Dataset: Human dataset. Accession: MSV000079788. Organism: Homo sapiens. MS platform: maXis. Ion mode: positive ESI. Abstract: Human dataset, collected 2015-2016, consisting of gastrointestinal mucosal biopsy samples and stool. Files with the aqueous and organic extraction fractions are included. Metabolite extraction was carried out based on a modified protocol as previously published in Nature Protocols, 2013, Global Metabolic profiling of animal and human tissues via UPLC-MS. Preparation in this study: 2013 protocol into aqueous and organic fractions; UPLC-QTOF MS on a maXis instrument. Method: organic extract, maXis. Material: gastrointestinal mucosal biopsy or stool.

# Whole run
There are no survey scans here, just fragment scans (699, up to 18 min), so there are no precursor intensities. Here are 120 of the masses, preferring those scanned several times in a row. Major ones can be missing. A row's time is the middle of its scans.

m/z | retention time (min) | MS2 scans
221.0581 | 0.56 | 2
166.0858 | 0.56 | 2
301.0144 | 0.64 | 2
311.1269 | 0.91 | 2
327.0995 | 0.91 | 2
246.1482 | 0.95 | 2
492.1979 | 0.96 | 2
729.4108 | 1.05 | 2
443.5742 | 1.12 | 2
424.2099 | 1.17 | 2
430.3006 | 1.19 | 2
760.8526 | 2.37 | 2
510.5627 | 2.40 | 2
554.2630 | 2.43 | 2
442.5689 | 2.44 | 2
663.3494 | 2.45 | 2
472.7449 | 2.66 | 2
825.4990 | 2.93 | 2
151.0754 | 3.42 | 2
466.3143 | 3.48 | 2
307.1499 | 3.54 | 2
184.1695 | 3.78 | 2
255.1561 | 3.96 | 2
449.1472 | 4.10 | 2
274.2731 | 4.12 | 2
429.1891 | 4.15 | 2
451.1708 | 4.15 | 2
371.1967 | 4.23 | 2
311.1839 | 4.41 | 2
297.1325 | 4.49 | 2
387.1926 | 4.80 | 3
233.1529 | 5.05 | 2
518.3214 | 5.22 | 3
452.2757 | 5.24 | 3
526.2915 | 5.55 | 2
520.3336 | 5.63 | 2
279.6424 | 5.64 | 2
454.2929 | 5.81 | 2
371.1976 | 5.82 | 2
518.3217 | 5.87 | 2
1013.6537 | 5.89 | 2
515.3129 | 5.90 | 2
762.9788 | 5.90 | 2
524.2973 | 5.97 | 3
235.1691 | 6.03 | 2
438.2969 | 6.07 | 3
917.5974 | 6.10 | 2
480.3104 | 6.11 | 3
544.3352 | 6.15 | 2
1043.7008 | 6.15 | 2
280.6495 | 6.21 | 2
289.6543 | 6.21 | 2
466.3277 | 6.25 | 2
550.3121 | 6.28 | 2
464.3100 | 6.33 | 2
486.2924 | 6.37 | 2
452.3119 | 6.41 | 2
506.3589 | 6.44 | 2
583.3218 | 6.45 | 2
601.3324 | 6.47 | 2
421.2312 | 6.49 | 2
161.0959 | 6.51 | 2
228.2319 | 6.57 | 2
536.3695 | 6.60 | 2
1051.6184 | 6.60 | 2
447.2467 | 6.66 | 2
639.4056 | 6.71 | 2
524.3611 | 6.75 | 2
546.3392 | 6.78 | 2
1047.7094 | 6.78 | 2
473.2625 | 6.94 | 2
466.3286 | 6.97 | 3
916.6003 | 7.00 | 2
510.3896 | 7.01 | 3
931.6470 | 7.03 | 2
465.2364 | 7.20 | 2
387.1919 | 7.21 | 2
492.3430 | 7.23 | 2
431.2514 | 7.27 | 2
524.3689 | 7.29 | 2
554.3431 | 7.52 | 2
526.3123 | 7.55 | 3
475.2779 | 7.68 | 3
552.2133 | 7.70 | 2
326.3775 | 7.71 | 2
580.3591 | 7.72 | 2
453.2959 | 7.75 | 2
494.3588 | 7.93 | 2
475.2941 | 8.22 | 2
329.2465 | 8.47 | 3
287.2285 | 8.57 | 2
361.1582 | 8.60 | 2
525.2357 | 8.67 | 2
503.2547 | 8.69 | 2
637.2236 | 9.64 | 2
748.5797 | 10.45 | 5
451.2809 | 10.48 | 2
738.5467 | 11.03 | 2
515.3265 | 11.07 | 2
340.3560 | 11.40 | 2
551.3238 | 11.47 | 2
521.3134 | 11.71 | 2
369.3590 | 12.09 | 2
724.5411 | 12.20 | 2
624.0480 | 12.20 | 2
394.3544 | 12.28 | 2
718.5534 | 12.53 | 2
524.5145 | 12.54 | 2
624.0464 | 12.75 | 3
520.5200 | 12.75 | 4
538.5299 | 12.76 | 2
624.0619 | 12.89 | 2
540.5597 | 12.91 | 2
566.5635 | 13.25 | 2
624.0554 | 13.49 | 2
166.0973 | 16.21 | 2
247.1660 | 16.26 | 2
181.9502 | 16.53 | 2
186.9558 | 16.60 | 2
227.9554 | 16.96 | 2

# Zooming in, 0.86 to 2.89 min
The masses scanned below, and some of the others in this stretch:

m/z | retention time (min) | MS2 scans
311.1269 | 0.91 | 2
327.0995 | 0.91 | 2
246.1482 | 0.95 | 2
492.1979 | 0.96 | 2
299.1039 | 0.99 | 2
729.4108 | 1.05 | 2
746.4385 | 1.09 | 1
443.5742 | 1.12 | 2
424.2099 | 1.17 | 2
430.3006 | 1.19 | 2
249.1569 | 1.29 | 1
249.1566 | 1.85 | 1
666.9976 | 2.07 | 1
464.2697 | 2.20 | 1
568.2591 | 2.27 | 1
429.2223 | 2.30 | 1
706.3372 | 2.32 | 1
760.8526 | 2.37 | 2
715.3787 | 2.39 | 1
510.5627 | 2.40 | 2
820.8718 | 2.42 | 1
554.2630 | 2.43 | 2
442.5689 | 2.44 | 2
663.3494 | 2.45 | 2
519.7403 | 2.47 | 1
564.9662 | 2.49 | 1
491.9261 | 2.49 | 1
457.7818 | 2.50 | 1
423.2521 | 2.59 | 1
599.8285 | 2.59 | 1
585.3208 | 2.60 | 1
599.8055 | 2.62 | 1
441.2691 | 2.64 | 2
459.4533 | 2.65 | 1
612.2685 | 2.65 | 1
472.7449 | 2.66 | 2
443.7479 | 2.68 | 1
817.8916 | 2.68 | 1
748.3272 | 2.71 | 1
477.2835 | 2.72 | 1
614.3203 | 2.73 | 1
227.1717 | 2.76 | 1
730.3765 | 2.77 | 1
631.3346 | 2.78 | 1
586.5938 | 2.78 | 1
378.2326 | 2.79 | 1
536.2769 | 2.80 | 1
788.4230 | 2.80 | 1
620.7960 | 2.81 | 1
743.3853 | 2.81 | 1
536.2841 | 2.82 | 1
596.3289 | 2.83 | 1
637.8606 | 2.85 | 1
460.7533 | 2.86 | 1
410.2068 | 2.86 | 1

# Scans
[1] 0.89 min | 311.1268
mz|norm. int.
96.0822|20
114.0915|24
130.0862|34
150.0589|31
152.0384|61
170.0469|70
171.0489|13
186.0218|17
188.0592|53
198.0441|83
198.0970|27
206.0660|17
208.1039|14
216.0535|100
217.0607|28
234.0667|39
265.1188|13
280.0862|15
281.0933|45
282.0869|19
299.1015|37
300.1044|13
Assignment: Precursor loses CH5N to 280.0862. Low-mass fragments fit 130.0862 C6H12NO2+, 114.0915 C6H12NO+. Candidate ion formulas, none certain: C11H23N2O6S+, score 0.11.

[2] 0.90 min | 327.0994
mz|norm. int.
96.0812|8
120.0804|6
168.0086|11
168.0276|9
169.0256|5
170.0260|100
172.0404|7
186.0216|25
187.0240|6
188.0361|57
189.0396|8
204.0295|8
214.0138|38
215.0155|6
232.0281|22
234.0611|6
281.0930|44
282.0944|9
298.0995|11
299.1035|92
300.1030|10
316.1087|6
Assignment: Low-mass fragments fit 120.0804 C8H10N+, 96.0812 C6H10N+.

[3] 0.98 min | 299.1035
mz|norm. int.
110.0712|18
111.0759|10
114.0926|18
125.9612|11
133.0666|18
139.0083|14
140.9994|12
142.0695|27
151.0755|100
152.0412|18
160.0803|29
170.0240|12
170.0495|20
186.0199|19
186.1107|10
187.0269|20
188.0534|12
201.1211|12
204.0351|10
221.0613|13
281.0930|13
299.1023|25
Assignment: Precursor loses H2O to 281.0930. Low-mass fragments fit 110.0712 C5H8N3+.

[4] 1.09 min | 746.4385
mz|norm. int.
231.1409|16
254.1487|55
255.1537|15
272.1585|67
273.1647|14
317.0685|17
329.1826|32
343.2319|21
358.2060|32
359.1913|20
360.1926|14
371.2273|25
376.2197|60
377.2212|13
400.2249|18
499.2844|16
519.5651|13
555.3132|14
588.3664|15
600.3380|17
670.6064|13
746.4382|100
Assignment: Ion formula probably C32H60N9O11+. Another ion of the same compound would help confirm this. (p = 0.72).
Peak assignments:
- 746.4382: C32H60N9O11+ (precursor)
- 588.3664: C21H50N9O10+ (loss of C11H10O)
- 555.3132: C25H43N6O8+ (loss of C7H17N3O3)
- 343.2319: C14H29N7O3+•

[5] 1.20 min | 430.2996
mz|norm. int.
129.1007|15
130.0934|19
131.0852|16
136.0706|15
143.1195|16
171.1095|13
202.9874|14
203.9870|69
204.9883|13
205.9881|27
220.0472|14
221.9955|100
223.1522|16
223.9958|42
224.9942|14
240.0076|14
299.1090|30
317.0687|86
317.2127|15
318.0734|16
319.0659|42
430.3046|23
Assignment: Low-mass fragments fit 131.0852 C10H11+.

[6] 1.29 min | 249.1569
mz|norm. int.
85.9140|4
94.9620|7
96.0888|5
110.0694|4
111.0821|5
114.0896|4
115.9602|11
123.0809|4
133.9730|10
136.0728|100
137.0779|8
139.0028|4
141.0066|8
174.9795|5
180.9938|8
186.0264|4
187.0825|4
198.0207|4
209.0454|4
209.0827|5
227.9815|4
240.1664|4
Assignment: Ion formula probably C12H22N2NaO2+. Another ion of the same compound would help confirm this. (p = 0.80).
Peak assignments:
- 136.0728: C6H11NNaO+ (loss of C6H11NO)
- 123.0809: C8H11O+ (loss of C4H11N2NaO)

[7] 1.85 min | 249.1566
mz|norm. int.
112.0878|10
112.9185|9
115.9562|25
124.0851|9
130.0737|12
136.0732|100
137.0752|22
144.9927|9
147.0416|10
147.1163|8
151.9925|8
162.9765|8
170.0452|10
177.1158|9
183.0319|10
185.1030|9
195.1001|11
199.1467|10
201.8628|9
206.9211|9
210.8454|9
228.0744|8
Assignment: Ion formula probably C12H22N2NaO2+. Another ion of the same compound would help confirm this. (p = 0.75).
Peak assignments:
- 147.1163: C11H15+
- 147.0416: C7H8NaO2+ (loss of C5H14N2)
- 136.0732: C6H11NNaO+ (loss of C6H11NO)

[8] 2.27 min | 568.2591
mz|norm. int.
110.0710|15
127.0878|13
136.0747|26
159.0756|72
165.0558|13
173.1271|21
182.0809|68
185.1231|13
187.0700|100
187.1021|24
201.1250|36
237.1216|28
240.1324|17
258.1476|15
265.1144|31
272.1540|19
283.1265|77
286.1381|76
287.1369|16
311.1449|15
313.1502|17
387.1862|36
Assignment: Ion formula probably C25H38N5O10+. (p = 0.52).
Peak assignments:
- 387.1862: C16H27N4O7+ (loss of C9H11NO3)
- 311.1449: C11H23N2O8+
- 265.1144: C8H17N4O6+
- 201.1250: C12H15N3+•
- 187.0700: C5H9N5O3+•
- 182.0809: C9H12NO3+
- 159.0756: C6H11N2O3+
- 136.0747: C6H8N4+•
- 110.0710: C5H8N3+

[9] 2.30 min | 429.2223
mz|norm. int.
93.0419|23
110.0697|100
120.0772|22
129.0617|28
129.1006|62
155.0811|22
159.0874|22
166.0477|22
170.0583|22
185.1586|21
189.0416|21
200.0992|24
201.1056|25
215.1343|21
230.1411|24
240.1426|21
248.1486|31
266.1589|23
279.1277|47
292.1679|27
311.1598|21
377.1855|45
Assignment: Not annotated.

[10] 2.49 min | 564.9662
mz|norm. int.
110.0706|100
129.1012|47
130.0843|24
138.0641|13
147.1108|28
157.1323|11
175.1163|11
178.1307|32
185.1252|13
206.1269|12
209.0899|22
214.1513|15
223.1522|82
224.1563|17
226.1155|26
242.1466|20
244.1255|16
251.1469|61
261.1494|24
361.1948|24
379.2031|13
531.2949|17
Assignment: Low-mass fragments fit 110.0706 C5H8N3+.

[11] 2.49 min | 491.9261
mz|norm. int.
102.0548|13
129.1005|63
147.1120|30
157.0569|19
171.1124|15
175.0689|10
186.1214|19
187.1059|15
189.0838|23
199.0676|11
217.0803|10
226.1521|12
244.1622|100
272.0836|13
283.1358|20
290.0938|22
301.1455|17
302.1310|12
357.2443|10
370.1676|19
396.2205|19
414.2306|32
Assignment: Low-mass fragments fit 102.0548 C4H8NO2+.

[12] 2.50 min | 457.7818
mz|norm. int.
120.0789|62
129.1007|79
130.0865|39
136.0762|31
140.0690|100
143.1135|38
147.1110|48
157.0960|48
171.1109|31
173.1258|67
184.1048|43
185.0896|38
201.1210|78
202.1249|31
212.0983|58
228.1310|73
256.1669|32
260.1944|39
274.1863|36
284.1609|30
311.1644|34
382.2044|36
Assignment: Low-mass fragments fit 136.0762 C8H10NO+, 130.0865 C6H12NO2+.

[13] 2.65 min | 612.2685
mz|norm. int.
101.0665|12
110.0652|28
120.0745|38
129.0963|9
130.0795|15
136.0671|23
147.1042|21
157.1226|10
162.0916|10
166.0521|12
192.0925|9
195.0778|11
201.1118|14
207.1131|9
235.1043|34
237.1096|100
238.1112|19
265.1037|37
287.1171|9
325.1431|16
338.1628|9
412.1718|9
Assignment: Low-mass fragments fit 157.1226 C9H17O2+.

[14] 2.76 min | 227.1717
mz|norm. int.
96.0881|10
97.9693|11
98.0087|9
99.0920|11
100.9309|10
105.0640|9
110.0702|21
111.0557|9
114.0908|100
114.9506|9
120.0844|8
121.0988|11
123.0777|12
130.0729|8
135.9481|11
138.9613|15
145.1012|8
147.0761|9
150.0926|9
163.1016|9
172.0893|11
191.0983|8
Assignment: Possibly a dimer of the ion at 114.0908.

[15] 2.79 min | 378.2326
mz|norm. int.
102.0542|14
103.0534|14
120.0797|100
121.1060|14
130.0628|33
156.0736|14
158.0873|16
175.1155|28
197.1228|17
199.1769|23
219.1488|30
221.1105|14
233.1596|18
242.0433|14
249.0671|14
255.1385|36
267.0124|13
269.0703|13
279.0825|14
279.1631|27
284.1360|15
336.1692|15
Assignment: Low-mass fragments fit 102.0542 C4H8NO2+.

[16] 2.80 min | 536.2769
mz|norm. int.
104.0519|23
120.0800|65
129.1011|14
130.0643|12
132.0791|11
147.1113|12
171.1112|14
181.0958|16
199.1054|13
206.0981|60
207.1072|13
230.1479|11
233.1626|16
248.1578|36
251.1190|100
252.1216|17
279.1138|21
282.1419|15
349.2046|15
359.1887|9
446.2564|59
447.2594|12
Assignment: Low-mass fragments fit 120.0800 C8H10N+.

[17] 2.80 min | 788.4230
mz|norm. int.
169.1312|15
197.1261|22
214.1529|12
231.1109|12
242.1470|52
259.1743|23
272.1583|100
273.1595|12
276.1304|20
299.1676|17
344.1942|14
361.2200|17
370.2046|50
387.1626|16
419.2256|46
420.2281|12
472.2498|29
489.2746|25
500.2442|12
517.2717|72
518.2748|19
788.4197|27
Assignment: Ion formula probably C37H58N9O10+. (p = 0.53).
Peak assignments:
- 387.1626: C14H23N6O7+
- 361.2200: C14H29N6O5+
- 299.1676: C8H23N6O6+
- 231.1109: C9H11N8+

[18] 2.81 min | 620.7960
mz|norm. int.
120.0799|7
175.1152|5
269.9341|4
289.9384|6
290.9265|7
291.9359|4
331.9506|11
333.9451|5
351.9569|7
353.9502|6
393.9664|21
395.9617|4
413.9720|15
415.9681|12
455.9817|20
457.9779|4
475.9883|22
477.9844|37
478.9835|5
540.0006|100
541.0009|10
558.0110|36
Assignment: Reads as inorganic or metal-containing ion. (p = 0.80)

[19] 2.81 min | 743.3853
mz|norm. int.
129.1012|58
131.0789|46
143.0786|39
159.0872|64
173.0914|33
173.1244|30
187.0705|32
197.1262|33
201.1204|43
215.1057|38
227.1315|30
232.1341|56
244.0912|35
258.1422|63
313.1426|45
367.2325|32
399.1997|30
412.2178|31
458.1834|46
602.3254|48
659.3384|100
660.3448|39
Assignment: Low-mass fragments fit 173.0914 C7H13N2O3+.

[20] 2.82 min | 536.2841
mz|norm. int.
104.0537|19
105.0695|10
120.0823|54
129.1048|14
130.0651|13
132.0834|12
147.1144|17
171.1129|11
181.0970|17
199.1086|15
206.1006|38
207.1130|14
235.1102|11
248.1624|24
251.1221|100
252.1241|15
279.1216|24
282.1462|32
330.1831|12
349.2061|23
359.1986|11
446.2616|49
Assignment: Low-mass fragments fit 171.1129 C8H15N2O2+, 130.0651 C9H8N+, 105.0695 C8H9+.

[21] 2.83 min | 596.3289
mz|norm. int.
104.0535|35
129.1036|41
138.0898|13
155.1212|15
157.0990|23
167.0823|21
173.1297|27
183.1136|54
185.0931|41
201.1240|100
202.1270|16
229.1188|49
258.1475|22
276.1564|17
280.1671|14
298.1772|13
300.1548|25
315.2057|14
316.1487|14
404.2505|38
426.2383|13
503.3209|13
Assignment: Unknown.

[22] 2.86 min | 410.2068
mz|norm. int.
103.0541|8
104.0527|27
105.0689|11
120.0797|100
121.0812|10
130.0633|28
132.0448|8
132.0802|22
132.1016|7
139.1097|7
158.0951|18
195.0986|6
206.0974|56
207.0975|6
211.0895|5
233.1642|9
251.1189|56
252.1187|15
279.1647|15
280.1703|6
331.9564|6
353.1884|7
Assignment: Low-mass fragments fit 132.0802 C9H10N+, 103.0541 C8H7+.

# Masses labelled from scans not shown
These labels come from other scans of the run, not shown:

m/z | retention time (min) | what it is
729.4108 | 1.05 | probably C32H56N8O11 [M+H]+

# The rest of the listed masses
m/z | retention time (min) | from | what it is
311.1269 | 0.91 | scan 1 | no label
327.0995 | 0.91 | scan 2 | no label
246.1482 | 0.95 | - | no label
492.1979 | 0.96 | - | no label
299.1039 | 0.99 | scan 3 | no label
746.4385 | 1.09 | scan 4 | tentatively C32H60N9O11+
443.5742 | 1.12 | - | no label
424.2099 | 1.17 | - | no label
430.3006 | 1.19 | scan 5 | no label
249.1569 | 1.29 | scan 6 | tentatively C12H22N2NaO2+
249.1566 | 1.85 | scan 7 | tentatively C12H22N2NaO2+
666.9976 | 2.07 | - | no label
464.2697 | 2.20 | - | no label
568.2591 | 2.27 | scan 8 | tentatively C25H38N5O10+
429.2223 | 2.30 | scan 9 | no label
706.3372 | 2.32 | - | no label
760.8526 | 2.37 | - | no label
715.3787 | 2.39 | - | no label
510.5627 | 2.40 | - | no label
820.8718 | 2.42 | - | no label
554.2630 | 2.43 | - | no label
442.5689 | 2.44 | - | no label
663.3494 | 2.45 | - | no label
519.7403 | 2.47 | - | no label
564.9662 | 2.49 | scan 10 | no label
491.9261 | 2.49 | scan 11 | no label
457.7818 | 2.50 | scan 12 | no label
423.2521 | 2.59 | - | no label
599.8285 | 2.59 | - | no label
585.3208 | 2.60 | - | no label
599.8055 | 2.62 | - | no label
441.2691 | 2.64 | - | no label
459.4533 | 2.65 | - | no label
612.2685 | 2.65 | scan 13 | no label
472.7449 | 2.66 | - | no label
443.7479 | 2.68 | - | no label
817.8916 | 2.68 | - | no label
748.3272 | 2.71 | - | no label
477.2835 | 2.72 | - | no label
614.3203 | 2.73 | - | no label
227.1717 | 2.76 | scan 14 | no label
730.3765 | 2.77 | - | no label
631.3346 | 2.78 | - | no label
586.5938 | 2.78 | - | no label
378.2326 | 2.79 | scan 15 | no label
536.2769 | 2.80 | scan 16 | no label
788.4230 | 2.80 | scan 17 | tentatively C37H58N9O10+
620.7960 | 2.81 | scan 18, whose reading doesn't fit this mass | no label
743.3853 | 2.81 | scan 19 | no label
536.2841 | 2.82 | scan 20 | no label
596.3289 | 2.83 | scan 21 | no label
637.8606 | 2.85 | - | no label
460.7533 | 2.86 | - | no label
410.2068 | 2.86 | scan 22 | no label